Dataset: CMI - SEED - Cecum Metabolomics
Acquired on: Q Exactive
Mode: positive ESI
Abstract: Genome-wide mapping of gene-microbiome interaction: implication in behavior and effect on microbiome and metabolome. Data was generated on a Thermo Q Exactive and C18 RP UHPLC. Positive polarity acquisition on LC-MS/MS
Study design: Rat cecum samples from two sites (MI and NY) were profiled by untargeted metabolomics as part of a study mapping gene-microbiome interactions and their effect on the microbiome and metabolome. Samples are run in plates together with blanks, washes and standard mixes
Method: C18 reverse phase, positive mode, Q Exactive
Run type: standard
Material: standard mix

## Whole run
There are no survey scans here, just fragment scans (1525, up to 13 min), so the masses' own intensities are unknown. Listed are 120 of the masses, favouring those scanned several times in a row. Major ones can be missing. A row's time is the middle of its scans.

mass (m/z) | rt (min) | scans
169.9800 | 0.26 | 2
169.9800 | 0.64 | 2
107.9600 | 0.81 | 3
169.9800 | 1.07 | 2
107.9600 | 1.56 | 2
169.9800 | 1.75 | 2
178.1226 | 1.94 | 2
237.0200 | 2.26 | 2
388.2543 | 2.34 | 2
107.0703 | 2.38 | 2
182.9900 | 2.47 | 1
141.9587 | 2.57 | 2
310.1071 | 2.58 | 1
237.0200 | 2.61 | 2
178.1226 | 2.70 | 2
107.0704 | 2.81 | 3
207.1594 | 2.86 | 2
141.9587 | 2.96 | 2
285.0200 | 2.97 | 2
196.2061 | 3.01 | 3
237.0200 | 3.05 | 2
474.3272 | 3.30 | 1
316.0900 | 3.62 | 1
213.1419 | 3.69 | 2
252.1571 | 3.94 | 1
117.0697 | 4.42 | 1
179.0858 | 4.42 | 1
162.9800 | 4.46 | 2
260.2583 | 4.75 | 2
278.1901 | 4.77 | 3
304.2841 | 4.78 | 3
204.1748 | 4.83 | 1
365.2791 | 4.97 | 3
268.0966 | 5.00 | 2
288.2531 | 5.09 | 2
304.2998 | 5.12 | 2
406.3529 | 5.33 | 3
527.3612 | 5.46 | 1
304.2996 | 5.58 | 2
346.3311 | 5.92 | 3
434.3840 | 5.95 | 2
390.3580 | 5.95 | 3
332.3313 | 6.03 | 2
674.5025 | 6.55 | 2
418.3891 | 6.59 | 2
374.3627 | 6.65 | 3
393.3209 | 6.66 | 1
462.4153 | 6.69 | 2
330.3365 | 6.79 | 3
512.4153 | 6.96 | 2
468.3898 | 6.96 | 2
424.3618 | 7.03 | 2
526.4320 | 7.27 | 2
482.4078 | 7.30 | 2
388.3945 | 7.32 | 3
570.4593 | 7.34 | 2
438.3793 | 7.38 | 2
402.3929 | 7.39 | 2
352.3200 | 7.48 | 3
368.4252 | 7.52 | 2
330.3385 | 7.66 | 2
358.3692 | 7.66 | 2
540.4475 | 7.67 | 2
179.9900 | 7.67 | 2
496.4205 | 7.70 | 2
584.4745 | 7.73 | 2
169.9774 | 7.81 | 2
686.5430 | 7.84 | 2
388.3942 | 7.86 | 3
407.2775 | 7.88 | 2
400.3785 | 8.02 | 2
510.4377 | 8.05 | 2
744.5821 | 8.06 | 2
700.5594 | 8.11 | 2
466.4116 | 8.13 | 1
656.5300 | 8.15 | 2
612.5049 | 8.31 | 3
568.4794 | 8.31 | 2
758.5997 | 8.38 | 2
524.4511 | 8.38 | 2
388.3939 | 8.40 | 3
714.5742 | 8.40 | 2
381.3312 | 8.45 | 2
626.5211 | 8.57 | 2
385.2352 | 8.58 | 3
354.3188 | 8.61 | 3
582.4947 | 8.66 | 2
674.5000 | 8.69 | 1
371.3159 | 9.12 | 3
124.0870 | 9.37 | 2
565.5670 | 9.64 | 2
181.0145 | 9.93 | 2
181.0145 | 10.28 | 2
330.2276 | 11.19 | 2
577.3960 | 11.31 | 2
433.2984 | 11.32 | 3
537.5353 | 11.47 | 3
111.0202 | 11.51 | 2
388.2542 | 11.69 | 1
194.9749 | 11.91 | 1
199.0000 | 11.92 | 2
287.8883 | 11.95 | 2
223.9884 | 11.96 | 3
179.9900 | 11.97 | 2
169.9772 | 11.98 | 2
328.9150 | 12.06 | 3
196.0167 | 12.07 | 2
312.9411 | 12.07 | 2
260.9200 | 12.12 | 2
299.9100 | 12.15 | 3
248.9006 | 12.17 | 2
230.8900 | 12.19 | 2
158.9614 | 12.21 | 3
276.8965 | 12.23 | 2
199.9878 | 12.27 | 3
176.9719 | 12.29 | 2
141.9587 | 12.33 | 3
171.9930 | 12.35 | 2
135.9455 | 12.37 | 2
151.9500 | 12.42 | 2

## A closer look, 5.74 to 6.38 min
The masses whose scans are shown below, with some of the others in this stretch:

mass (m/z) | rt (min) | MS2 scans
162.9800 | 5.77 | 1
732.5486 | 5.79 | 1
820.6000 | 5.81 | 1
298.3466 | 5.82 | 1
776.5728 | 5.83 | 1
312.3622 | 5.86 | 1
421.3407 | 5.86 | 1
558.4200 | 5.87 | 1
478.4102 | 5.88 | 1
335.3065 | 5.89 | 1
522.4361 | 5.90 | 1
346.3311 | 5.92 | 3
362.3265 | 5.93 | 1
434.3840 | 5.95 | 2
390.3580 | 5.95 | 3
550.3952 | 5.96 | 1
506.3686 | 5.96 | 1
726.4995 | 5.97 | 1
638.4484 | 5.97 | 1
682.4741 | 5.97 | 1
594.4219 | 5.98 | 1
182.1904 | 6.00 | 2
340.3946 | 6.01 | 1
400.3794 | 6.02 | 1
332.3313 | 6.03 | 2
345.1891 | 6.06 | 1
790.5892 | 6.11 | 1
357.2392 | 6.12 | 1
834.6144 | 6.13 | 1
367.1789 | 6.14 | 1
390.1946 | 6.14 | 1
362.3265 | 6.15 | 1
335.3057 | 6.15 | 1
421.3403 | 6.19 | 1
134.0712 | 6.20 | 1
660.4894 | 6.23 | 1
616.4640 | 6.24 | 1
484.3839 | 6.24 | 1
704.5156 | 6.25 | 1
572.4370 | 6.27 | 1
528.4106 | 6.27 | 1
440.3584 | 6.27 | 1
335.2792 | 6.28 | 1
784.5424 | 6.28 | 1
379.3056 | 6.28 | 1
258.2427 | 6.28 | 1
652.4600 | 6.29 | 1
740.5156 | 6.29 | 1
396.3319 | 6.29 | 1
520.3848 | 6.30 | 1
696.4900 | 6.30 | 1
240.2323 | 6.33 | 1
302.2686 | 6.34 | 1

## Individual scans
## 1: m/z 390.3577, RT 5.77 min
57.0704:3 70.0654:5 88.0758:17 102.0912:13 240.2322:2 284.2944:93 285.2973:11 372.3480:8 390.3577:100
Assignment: Ion C22H48NO4+, likely [M+H]+ of C22H47NO4; structure open.
Possible structures for C22H47NO4 [M+H]+ (probability): CCCCCCCCCCCCCCN(CCO)CCOCCOCCO (in silico), p=0.13; none of these, p=0.87
Assigned peaks: 70.0654 C4H8N+; 88.0758 C4H10NO+; 102.0912 C5H12NO+; 284.2944 C18H38NO+; 372.3480 C22H46NO3+; 390.3577 precursor

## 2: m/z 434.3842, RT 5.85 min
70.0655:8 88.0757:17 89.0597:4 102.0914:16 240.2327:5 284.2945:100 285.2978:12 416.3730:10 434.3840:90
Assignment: Ion C24H52NO5+, likely [M+H]+ of C24H51NO5; structure open.
Assigned peaks: 70.0655 C4H8N+; 88.0757 C4H10NO+; 102.0914 C5H12NO+; 284.2945 C18H38NO+; 416.3730 C24H50NO4+; 434.3840 precursor

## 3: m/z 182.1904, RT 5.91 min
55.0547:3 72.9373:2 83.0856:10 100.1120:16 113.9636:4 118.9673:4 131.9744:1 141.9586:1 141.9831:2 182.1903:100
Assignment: Ion formula C12H24N+; adduct and structure open.
Assigned peaks: 55.0547 C4H7+; 83.0856 C6H11+; 100.1120 C6H14N+; 182.1903 precursor

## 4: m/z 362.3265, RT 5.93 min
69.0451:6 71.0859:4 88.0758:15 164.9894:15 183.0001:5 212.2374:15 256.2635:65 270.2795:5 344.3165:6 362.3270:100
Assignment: Ion C20H44NO4+, likely [M+H]+ of C20H43NO4; structure open.
Possible structures for C20H43NO4 [M+H]+ (probability): CCCCCCCCCCCCN(CCO)CCOCCOCCO (in silico), p=0.18; CCCCCCCCCCCCN(CCOCCO)CCOCCO, p=0.08; none of these, p=0.74
Assigned peaks: 71.0859 C5H11+; 88.0758 C4H10NO+; 212.2374 C14H30N+; 256.2635 C16H34NO+; 270.2795 C17H36NO+; 344.3165 C20H42NO3+; 362.3270 precursor

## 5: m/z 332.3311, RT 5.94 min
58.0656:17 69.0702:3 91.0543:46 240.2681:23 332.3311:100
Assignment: Benzyl-dimethyl-tetradecylammonium, CCCCCCCCCCCCCC[N+](C)(C)Cc1ccccc1 or a close isomer (C23H42N, [M]+). Likely class: Benzene and substituted derivatives.
Assigned peaks: 58.0656 C3H8N+; 69.0702 C5H9+; 91.0543 C7H7+; 240.2681 C16H34N+; 332.3311 precursor

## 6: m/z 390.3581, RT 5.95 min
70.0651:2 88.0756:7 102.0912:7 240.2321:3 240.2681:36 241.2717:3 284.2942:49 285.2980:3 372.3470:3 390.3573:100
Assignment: Ion C22H48NO4+, likely [M+H]+ of C22H47NO4; structure open.
Possible structures for C22H47NO4 [M+H]+ (probability): CCCCCCCCCCCCCCN(CCO)CCOCCOCCO (in silico), p=0.13; none of these, p=0.87
Assigned peaks: 70.0651 C4H8N+; 88.0756 C4H10NO+; 102.0912 C5H12NO+; 240.2681 C16H34N+; 284.2942 C18H38NO+; 372.3470 C22H46NO3+; 390.3573 precursor

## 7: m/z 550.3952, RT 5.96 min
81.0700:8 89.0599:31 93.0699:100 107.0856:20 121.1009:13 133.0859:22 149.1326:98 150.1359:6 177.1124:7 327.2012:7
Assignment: Best ion formula, uncertain: C28H56NO9+.
Possible structures for C28H52O9 [M+NH4]+ (probability): CCCCCCCCCCCCCCC(CCCCC(=O)O)OC1OC(COC(C)=O)C(O)C(O)C1O, p=0.07; CCCCCCCCCCCC(CC(=O)OC(CCCCC)CC(=O)O)OC1OC(C)C(O)C(O)C1O, p=0.05; CCCCCCCCCC(CC(=O)O)OC(=O)CC(CCCCCCC)OC1OC(C)C(O)C(O)C1O, p=0.05; CCCCCCCCCCCCC(CCCCCCC(=O)O)OC1OC(COC(C)=O)C(O)C(O)C1O, p=0.05; none of these, p=0.78
Assigned peaks: 81.0700 C6H9+; 89.0599 C4H9O2+; 93.0699 C7H9+; 107.0856 C8H11+; 121.1009 C9H13+; 133.0859 C6H13O3+; 149.1326 C11H17+; 177.1124 C8H17O4+; 327.2012 C14H31O8+

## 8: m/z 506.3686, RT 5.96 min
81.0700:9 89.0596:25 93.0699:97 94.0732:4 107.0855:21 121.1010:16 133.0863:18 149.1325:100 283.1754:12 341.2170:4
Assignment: Best ion formula, uncertain: C26H52NO8+.
Assigned peaks: 81.0700 C6H9+; 89.0596 C4H9O2+; 93.0699 C7H9+; 107.0855 C8H11+; 121.1010 C9H13+; 133.0863 C6H13O3+; 149.1325 C11H17+; 283.1754 C12H27O7+; 341.2170 C15H33O8+

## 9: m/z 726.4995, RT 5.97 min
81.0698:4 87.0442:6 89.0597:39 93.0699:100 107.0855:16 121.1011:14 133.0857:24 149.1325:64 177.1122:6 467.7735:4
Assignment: Ranked ion formulas (unconfirmed): C36H72NO13+, score 0.66. The first would be C36H68O13 as [M+NH4]+. Assuming C36H72NO13+: peaks explained: 177.1122 C8H17O4+, 149.1325 C11H17+, 133.0857 C6H13O3+, 121.1011 C9H13+, 107.0855 C8H11+, 93.0699 C7H9+, 89.0597 C4H9O2+, 87.0442 C4H7O2+, 81.0698 C6H9+. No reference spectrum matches.

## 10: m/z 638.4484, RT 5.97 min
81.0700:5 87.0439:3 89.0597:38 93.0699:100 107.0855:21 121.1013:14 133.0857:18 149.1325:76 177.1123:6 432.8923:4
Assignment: Small ions: 149.1325 C11H17+, 133.0857 C6H13O3+, 121.1013 C9H13+, 107.0855 C8H11+, 93.0699 C7H9+, 89.0597 C4H9O2+, 81.0700 C6H9+. Possible markers: 133.0857 (polyethylene glycol unit), 89.0597 (polyethylene glycol unit). Ranked ion formulas (unconfirmed): C32H64NO11+, score 0.39. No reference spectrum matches.

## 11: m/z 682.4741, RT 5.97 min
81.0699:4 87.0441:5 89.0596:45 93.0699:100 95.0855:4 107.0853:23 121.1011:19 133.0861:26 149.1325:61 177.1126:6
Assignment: Ranked ion formulas (unconfirmed): C34H68NO12+, score 0.62. The first would be C34H64O12 as [M+NH4]+. Assuming C34H68NO12+: assigned product ions: 177.1126 C8H17O4+, 149.1325 C11H17+, 133.0861 C6H13O3+, 121.1011 C9H13+, 107.0853 C8H11+, 93.0699 C7H9+, 89.0596 C4H9O2+, 87.0441 C4H7O2+, 81.0699 C6H9+. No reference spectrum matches.

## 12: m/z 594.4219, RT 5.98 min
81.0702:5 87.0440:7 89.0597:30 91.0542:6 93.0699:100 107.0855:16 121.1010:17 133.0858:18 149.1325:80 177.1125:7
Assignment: Ranked ion formulas (unconfirmed): C30H60NO10+, score 0.57. Assuming C30H60NO10+: peaks explained: 177.1125 C8H17O4+, 149.1325 C11H17+, 133.0858 C6H13O3+, 121.1010 C9H13+, 107.0855 C8H11+, 93.0699 C7H9+, 91.0542 C7H7+, 89.0597 C4H9O2+, 87.0440 C4H7O2+, 81.0702 C6H9+. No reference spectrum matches.

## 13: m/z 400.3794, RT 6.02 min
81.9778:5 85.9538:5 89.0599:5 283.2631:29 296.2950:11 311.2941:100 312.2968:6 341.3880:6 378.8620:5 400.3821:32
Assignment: Best ion formula, uncertain: C24H50NO3+.
Possible structures for C24H50NO3 [M]+ (probability): 2-hydroxyethyl-dimethyl-(2-octadecanoyloxyethyl)azanium, CCCCCCCCCCCCCCCCCC(=O)OCC[N+](C)(C)CCO, p=0.27; none of these, p=0.73
Assigned peaks: 283.2631 C18H35O2+; 296.2950 C19H38NO+; 311.2941 C20H39O2+; 400.3821 precursor

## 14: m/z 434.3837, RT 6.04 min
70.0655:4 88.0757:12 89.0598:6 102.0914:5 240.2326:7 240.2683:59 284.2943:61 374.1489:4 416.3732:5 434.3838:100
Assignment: Best ion formula, uncertain: C24H52NO5+.
Assigned peaks: 70.0655 C4H8N+; 88.0757 C4H10NO+; 102.0914 C5H12NO+; 240.2683 C16H34N+; 284.2943 C18H38NO+; 416.3732 C24H50NO4+; 434.3838 precursor

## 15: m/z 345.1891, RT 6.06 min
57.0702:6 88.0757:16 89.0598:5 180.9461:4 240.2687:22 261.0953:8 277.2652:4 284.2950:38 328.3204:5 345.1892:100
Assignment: Small ions: 89.0598 C4H9O2+, 88.0757 C4H10NO+, 57.0702 C4H9+. Formula: undetermined. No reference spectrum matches.

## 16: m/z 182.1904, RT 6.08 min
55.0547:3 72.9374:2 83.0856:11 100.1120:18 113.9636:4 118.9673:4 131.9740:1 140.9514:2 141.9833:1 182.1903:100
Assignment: Ion formula C12H24N+; adduct and structure open. Likely class: Organonitrogen compounds.
Assigned peaks: 55.0547 C4H7+; 83.0856 C6H11+; 100.1120 C6H14N+; 182.1903 precursor

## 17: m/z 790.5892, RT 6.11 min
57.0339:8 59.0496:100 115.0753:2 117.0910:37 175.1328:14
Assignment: [M+NH4]+ of C39H80O14, probably CC(O)COC(C)COC(C)COC(C)COC(C)COC(C)COC(C)COC(C)COC(C)COC(C)COC(C)COC(C)COC(C)CO. Likely class: Organooxygen compounds.
Possible structures for C39H80O14 [M+NH4]+ (probability): CC(O)COC(C)COC(C)COC(C)COC(C)COC(C)COC(C)COC(C)COC(C)COC(C)COC(C)COC(C)COC(C)CO, p=0.77; none of these, p=0.23
Assigned peaks: 57.0339 C3H5O+; 59.0496 C3H7O+; 117.0910 C6H13O2+; 175.1328 C9H19O3+

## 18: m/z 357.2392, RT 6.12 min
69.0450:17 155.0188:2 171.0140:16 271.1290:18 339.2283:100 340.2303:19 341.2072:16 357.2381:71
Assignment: Neutral losses: H2O to 339.2283. Ranked ion formulas (unconfirmed): C18H33N2O5+, score 0.72; C19H29N6O+, score 0.09. The first would be C18H32N2O5 as [M+H]+. Assuming C18H33N2O5+: fragment formulas: 341.2072 C17H29N2O5+, 339.2283 C18H31N2O4+, 271.1290 C12H19N2O5+, 69.0450 C3H5N2+. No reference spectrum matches.

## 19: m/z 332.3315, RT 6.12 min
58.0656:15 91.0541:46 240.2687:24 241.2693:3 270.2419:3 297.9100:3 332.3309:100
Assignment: Benzyl-dimethyl-tetradecylammonium, CCCCCCCCCCCCCC[N+](C)(C)Cc1ccccc1 or a close isomer (C23H42N, [M]+). Likely class: Benzene and substituted derivatives.
Assigned peaks: 58.0656 C3H8N+; 91.0541 C7H7+; 240.2687 C16H34N+; 332.3309 precursor

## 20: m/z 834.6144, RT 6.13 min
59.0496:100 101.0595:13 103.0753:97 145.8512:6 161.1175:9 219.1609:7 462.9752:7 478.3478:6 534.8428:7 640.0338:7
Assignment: Small ions: 161.1175 C8H17O3+, 103.0753 C5H11O2+, 101.0595 C5H9O2+, 59.0496 C3H7O+. Formula: undetermined. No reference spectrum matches.

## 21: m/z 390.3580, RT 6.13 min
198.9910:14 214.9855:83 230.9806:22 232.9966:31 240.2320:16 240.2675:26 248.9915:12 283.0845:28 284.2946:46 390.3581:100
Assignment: Ion formula C22H48NO4+; adduct and structure open. This scan alone may not settle the call. Much of the strong signal is not assigned to this ion.

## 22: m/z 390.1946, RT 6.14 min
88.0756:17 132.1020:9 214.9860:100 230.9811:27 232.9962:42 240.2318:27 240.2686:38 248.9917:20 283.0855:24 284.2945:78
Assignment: Small ions: 132.1020 C6H14NO2+, 88.0756 C4H10NO+. Formula: undetermined. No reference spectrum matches.

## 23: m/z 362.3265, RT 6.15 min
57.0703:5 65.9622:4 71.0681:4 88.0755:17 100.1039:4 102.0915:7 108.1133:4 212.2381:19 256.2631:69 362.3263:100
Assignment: Ion C20H44NO4+, likely [M+H]+ of C20H43NO4; structure open.
Possible structures for C20H43NO4 [M+H]+ (probability): CCCCCCCCCCCCN(CCO)CCOCCOCCO (in silico), p=0.18; CCCCCCCCCCCCN(CCOCCO)CCOCCO, p=0.08; none of these, p=0.74
Assigned peaks: 57.0703 C4H9+; 88.0755 C4H10NO+; 102.0915 C5H12NO+; 212.2381 C14H30N+; 256.2631 C16H34NO+; 362.3263 precursor

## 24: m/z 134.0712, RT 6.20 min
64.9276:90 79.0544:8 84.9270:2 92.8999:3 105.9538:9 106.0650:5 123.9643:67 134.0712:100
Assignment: Ion formula C7H8N3+; adduct and structure open. Much of the strong signal is not assigned to this ion.

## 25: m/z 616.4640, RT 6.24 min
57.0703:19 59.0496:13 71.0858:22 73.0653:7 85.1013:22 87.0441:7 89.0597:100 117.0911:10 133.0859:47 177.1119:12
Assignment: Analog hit: Polidocanol | CCCCCCCCCCCCOCCOCCOCCOCCOCCOCCOCCOCCOCCO | [M+NH4]+ | delta +15.9949 | +O. That gives C30H62O11 ([M+NH4]+). Reads as an extra oxygen (hydroxylated or oxidized form). The scaffold is a hypothesis.
Assigned peaks: 57.0703 C4H9+; 59.0496 C3H7O+; 71.0858 C5H11+; 73.0653 C4H9O+; 85.1013 C6H13+; 87.0441 C4H7O2+; 89.0597 C4H9O2+; 117.0911 C6H13O2+; 133.0859 C6H13O3+; 177.1119 C8H17O4+

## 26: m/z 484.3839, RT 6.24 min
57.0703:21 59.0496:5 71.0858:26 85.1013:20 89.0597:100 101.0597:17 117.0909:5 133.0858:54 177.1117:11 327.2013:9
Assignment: [M+NH4]+ of C24H50O8; a weak lead is CCCCCCCCCCOCCOCCOCCOCCOCCOCCOCCO or something close to it.
Assigned peaks: 57.0703 C4H9+; 59.0496 C3H7O+; 71.0858 C5H11+; 85.1013 C6H13+; 89.0597 C4H9O2+; 101.0597 C5H9O2+; 117.0909 C6H13O2+; 133.0858 C6H13O3+; 177.1117 C8H17O4+; 327.2013 C14H31O8+

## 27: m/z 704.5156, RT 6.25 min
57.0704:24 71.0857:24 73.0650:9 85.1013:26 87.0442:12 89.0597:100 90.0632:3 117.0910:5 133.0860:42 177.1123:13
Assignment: [M+NH4]+ of C34H70O13; a weak lead is CCCCCCCCCCOCCOCCOCCOCCOCCOCCOCCOCCOCCOCCOCCOCCO or something close to it. Likely class: Organooxygen compounds.
Assigned peaks: 57.0704 C4H9+; 71.0857 C5H11+; 73.0650 C4H9O+; 85.1013 C6H13+; 87.0442 C4H7O2+; 89.0597 C4H9O2+; 117.0910 C6H13O2+; 133.0860 C6H13O3+; 177.1123 C8H17O4+

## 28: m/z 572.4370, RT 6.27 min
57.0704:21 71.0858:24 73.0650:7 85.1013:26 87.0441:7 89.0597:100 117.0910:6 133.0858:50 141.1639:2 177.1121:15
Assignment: [M+NH4]+ of C28H58O10; a weak lead is CCCCCCCCCCOCCOCCOCCOCCOCCOCCOCCOCCOCCO or something close to it. Likely class: Organooxygen compounds.
Assigned peaks: 57.0704 C4H9+; 71.0858 C5H11+; 73.0650 C4H9O+; 85.1013 C6H13+; 87.0441 C4H7O2+; 89.0597 C4H9O2+; 117.0910 C6H13O2+; 133.0858 C6H13O3+; 177.1121 C8H17O4+

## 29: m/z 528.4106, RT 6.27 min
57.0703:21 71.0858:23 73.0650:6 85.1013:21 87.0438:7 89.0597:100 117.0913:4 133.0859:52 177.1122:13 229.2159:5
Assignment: [M+NH4]+ of C26H54O9; probably CCCCCCCCCCOCCOCCOCCOCCOCCOCCOCCOCCO or a near isomer. Likely class: Organooxygen compounds.
Assigned peaks: 57.0703 C4H9+; 71.0858 C5H11+; 73.0650 C4H9O+; 85.1013 C6H13+; 87.0438 C4H7O2+; 89.0597 C4H9O2+; 117.0913 C6H13O2+; 133.0859 C6H13O3+; 177.1122 C8H17O4+; 229.2159 C14H29O2+

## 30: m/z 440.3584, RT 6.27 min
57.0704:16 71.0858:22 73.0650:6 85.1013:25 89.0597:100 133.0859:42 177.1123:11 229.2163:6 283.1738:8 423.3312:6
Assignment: [M+NH4]+ of C22H46O7; a weak lead is CCCCCCCCCCOCCOCCOCCOCCOCCOCCO or something close to it. Likely class: Organooxygen compounds.
Assigned peaks: 57.0704 C4H9+; 71.0858 C5H11+; 73.0650 C4H9O+; 85.1013 C6H13+; 89.0597 C4H9O2+; 133.0859 C6H13O3+; 177.1123 C8H17O4+; 229.2163 C14H29O2+; 423.3312 C22H47O7+

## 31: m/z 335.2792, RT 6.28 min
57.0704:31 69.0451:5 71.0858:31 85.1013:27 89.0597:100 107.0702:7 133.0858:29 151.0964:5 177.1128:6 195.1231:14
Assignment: [M+H]+ of C18H38O5; a weak lead is 2-[2-[2-(2-decoxyethoxy)ethoxy]ethoxy]ethanol, CCCCCCCCCCOCCOCCOCCOCCO or something close to it. Likely class: Organooxygen compounds.
Assigned peaks: 57.0704 C4H9+; 71.0858 C5H11+; 85.1013 C6H13+; 107.0702 C4H11O3+; 151.0964 C6H15O4+; 195.1231 C8H19O5+

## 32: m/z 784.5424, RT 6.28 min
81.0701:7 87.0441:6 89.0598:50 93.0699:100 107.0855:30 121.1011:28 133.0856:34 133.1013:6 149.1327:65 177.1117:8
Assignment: Small ions: 149.1327 C11H17+, 133.1013 C10H13+, 133.0856 C6H13O3+, 121.1011 C9H13+, 107.0855 C8H11+, 93.0699 C7H9+, 89.0598 C4H9O2+, 87.0441 C4H7O2+, 81.0701 C6H9+. Possible markers: 133.0856 (polyethylene glycol unit), 89.0598 (polyethylene glycol unit). Formula: undetermined. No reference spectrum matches.

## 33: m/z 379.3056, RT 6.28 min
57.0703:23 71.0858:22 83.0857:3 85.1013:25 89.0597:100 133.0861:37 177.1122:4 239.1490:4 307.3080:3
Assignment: [M+H]+ of C20H42O6; a weak lead is 2-[2-[2-[2-(2-decoxyethoxy)ethoxy]ethoxy]ethoxy]ethanol, CCCCCCCCCCOCCOCCOCCOCCOCCO or something close to it.
Assigned peaks: 57.0703 C4H9+; 71.0858 C5H11+; 85.1013 C6H13+; 89.0597 C4H9O2+; 133.0861 C6H13O3+

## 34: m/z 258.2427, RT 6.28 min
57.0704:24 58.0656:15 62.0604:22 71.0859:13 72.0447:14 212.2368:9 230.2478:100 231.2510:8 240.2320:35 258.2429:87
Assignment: Ion C15H32NO2+, likely [M+H]+ of C15H31NO2; structure open. Likely class: Carboxylic acids and derivatives.
Possible structures for C15H31NO2 [M+H]+ (probability): CCCCCCCCCCCCN(C=O)CCO (in silico), p=0.20; none of these, p=0.80
Assigned peaks: 57.0704 C4H9+; 58.0656 C3H8N+; 62.0604 C2H8NO+; 71.0859 C5H11+; 72.0447 C3H6NO+; 212.2368 C14H30N+; 230.2478 C14H32NO+; 240.2320 C15H30NO+; 258.2429 precursor

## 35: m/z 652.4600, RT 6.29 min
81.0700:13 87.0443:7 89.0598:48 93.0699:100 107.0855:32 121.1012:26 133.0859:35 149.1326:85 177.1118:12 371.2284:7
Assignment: Small ions: 149.1326 C11H17+, 133.0859 C6H13O3+, 121.1012 C9H13+, 107.0855 C8H11+, 93.0699 C7H9+, 89.0598 C4H9O2+, 87.0443 C4H7O2+, 81.0700 C6H9+. Possible markers: 133.0859 (polyethylene glycol unit), 89.0598 (polyethylene glycol unit). Formula: undetermined. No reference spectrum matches.

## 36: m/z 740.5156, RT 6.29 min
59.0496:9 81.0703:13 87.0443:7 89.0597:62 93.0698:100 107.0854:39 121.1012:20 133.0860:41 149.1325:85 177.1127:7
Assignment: Ranked ion formulas (unconfirmed): C37H74NO13+, score 0.77. The first would be C37H70O13 as [M+NH4]+. Assuming C37H74NO13+: assigned ions: 177.1127 C8H17O4+, 149.1325 C11H17+, 133.0860 C6H13O3+, 121.1012 C9H13+, 107.0854 C8H11+, 93.0698 C7H9+, 89.0597 C4H9O2+, 87.0443 C4H7O2+, 81.0703 C6H9+, 59.0496 C3H7O+. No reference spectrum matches.

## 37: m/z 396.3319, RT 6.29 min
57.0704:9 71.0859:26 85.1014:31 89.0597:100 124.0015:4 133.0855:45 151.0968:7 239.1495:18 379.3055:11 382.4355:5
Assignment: Elutes with scan 33, and together they fit one molecule, C20H42O6, as [M+H]+ there and [M+NH4]+ here. [M+NH4]+ of C20H42O6; a weak lead is 2-[2-[2-[2-(2-decoxyethoxy)ethoxy]ethoxy]ethoxy]ethanol, CCCCCCCCCCOCCOCCOCCOCCOCCO or something close to it. Likely class: Organooxygen compounds.
Assigned peaks: 57.0704 C4H9+; 71.0859 C5H11+; 85.1014 C6H13+; 89.0597 C4H9O2+; 133.0855 C6H13O3+; 151.0968 C6H15O4+; 239.1495 C10H23O6+; 379.3055 C20H43O6+

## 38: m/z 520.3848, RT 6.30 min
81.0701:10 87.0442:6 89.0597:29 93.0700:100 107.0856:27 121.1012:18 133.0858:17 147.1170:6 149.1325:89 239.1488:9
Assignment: Ranked ion formulas (unconfirmed): C27H54NO8+, score 0.80. Assuming C27H54NO8+: fragments: 239.1488 C10H23O6+, 149.1325 C11H17+, 147.1170 C11H15+, 121.1012 C9H13+, 107.0856 C8H11+, 93.0700 C7H9+, 87.0442 C4H7O2+, 81.0701 C6H9+. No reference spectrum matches.

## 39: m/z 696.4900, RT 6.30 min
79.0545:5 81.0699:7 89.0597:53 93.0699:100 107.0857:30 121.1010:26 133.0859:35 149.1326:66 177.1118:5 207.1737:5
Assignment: Best ion formula, uncertain: C35H70NO12+. This spectrum alone may not be enough to confirm it.
Assigned peaks: 79.0545 C6H7+; 81.0699 C6H9+; 89.0597 C4H9O2+; 93.0699 C7H9+; 107.0857 C8H11+; 121.1010 C9H13+; 133.0859 C6H13O3+; 149.1326 C11H17+; 177.1118 C8H17O4+; 207.1737 C14H23O+

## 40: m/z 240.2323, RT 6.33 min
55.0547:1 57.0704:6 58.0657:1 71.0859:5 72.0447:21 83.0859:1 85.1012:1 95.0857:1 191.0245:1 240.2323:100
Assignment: Appears at about the same time as scan 34, and together they fit one molecule, C15H31NO2, as [M+H]+ there and [M+H-H2O]+ here. So this ion is probably C15H30NO+.
Assigned peaks: 57.0704 C4H9+; 71.0859 C5H11+; 72.0447 C3H6NO+; 240.2323 precursor

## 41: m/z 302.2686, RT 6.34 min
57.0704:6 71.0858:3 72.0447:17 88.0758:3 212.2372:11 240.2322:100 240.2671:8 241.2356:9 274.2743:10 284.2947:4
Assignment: Ion C17H36NO3+, likely [M+H]+ of C17H35NO3; structure open.
Assigned peaks: 57.0704 C4H9+; 72.0447 C3H6NO+; 212.2372 C14H30N+; 240.2322 C15H30NO+; 274.2743 C16H36NO2+

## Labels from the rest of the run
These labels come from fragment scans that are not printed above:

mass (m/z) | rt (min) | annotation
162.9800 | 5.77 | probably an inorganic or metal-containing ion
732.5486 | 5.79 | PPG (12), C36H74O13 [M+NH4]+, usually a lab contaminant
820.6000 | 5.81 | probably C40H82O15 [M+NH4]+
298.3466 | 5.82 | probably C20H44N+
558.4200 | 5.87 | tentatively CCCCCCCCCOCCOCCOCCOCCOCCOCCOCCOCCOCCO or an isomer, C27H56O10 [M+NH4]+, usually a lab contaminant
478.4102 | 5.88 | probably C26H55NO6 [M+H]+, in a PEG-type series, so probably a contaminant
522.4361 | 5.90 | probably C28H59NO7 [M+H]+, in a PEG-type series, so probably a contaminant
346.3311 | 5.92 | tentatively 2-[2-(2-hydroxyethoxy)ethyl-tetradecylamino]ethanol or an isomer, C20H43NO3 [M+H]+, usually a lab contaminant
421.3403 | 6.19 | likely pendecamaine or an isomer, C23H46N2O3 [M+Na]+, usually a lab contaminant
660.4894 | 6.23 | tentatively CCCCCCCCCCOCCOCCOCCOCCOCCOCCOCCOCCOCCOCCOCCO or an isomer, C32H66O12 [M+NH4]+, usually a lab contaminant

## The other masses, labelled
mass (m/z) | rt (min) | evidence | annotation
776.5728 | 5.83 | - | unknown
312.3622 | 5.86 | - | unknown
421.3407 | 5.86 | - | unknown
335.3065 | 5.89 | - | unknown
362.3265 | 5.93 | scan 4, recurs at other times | probably C20H43NO4 [M+H]+ (perhaps background, or a peak's tail)
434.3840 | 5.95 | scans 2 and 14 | probably C24H51NO5 [M+H]+, in a PEG-type series, so probably a contaminant
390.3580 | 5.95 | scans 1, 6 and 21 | probably C22H47NO4 [M+H]+, in a PEG-type series, so probably a contaminant
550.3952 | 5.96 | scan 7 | tentatively C28H56NO9+, in a PEG-type series, so probably a contaminant
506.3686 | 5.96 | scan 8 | tentatively C26H52NO8+, in a PEG-type series, so probably a contaminant
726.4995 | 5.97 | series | likely an ethoxylated polymer, in a series with steps of C2H4O
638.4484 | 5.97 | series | likely an ethoxylated polymer, in a series with steps of C2H4O
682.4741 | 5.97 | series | likely an ethoxylated polymer, in a series with steps of C2H4O
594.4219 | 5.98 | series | likely an ethoxylated polymer, in a series with steps of C2H4O
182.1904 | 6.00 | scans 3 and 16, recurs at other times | C12H24N+ (perhaps background, or a peak's tail)
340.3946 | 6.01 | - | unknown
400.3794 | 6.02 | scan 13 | tentatively C24H50NO3+
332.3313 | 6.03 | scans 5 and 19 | Benzyl-dimethyl-tetradecylammonium or an isomer, C23H42N [M]+, usually a lab contaminant
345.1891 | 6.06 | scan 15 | unknown
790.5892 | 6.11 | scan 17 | likely CC(O)COC(C)COC(C)COC(C)COC(C)COC(C)COC(C)COC(C)COC(C)COC(C)COC(C)COC(C)COC(C)CO, C39H80O14 [M+NH4]+, usually a lab contaminant
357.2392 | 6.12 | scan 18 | unknown
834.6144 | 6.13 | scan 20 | unknown
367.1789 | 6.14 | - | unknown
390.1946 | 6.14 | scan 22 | unknown
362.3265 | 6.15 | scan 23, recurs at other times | probably C20H43NO4 [M+H]+ (perhaps background, or a peak's tail)
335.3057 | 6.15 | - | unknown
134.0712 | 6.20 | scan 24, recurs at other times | probably C7H8N3+ (the spectrum may be mixed) (perhaps background, or a peak's tail)
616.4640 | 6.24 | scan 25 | probably C30H62O11 [M+NH4]+, in a PEG-type series, so probably a contaminant
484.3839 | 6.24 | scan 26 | tentatively CCCCCCCCCCOCCOCCOCCOCCOCCOCCOCCO or an isomer, C24H50O8 [M+NH4]+, usually a lab contaminant
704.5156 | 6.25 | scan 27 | tentatively CCCCCCCCCCOCCOCCOCCOCCOCCOCCOCCOCCOCCOCCOCCOCCO or an isomer, C34H70O13 [M+NH4]+, usually a lab contaminant
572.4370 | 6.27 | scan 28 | tentatively CCCCCCCCCCOCCOCCOCCOCCOCCOCCOCCOCCOCCO or an isomer, C28H58O10 [M+NH4]+, usually a lab contaminant
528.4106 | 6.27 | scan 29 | likely CCCCCCCCCCOCCOCCOCCOCCOCCOCCOCCOCCO or an isomer, C26H54O9 [M+NH4]+, usually a lab contaminant
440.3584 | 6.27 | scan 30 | tentatively CCCCCCCCCCOCCOCCOCCOCCOCCOCCO or an isomer, C22H46O7 [M+NH4]+, usually a lab contaminant
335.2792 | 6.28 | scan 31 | tentatively 2-[2-[2-(2-decoxyethoxy)ethoxy]ethoxy]ethanol or an isomer, C18H38O5 [M+H]+, usually a lab contaminant
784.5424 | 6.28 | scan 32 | unknown
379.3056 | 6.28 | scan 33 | tentatively 2-[2-[2-[2-(2-decoxyethoxy)ethoxy]ethoxy]ethoxy]ethanol or an isomer, C20H42O6 [M+H]+, usually a lab contaminant
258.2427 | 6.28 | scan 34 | probably C15H31NO2 [M+H]+
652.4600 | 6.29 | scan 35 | unknown
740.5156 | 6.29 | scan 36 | unknown
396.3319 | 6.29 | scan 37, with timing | probably [M+NH4]+ of the molecule that gives 379.3056 (C20H42O6), usually a lab contaminant
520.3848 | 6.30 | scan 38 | unknown
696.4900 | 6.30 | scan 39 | tentatively C35H70NO12+
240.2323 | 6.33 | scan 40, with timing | probably [M+H-H2O]+ of the molecule that gives 258.2427 (C15H31NO2)
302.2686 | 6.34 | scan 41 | probably C17H35NO3 [M+H]+

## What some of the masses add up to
- At 6.28 min, 2 masses probably come from one molecule, tentatively 2-[2-[2-[2-(2-decoxyethoxy)ethoxy]ethoxy]ethoxy]ethanol or an isomer (C20H42O6), usually a lab contaminant: 379.3056 [M+H]+ and 396.3319 [M+NH4]+.
- At 6.28 min, 2 masses probably come from one molecule, C15H31NO2: 258.2427 [M+H]+ and 240.2323 [M+H-H2O]+.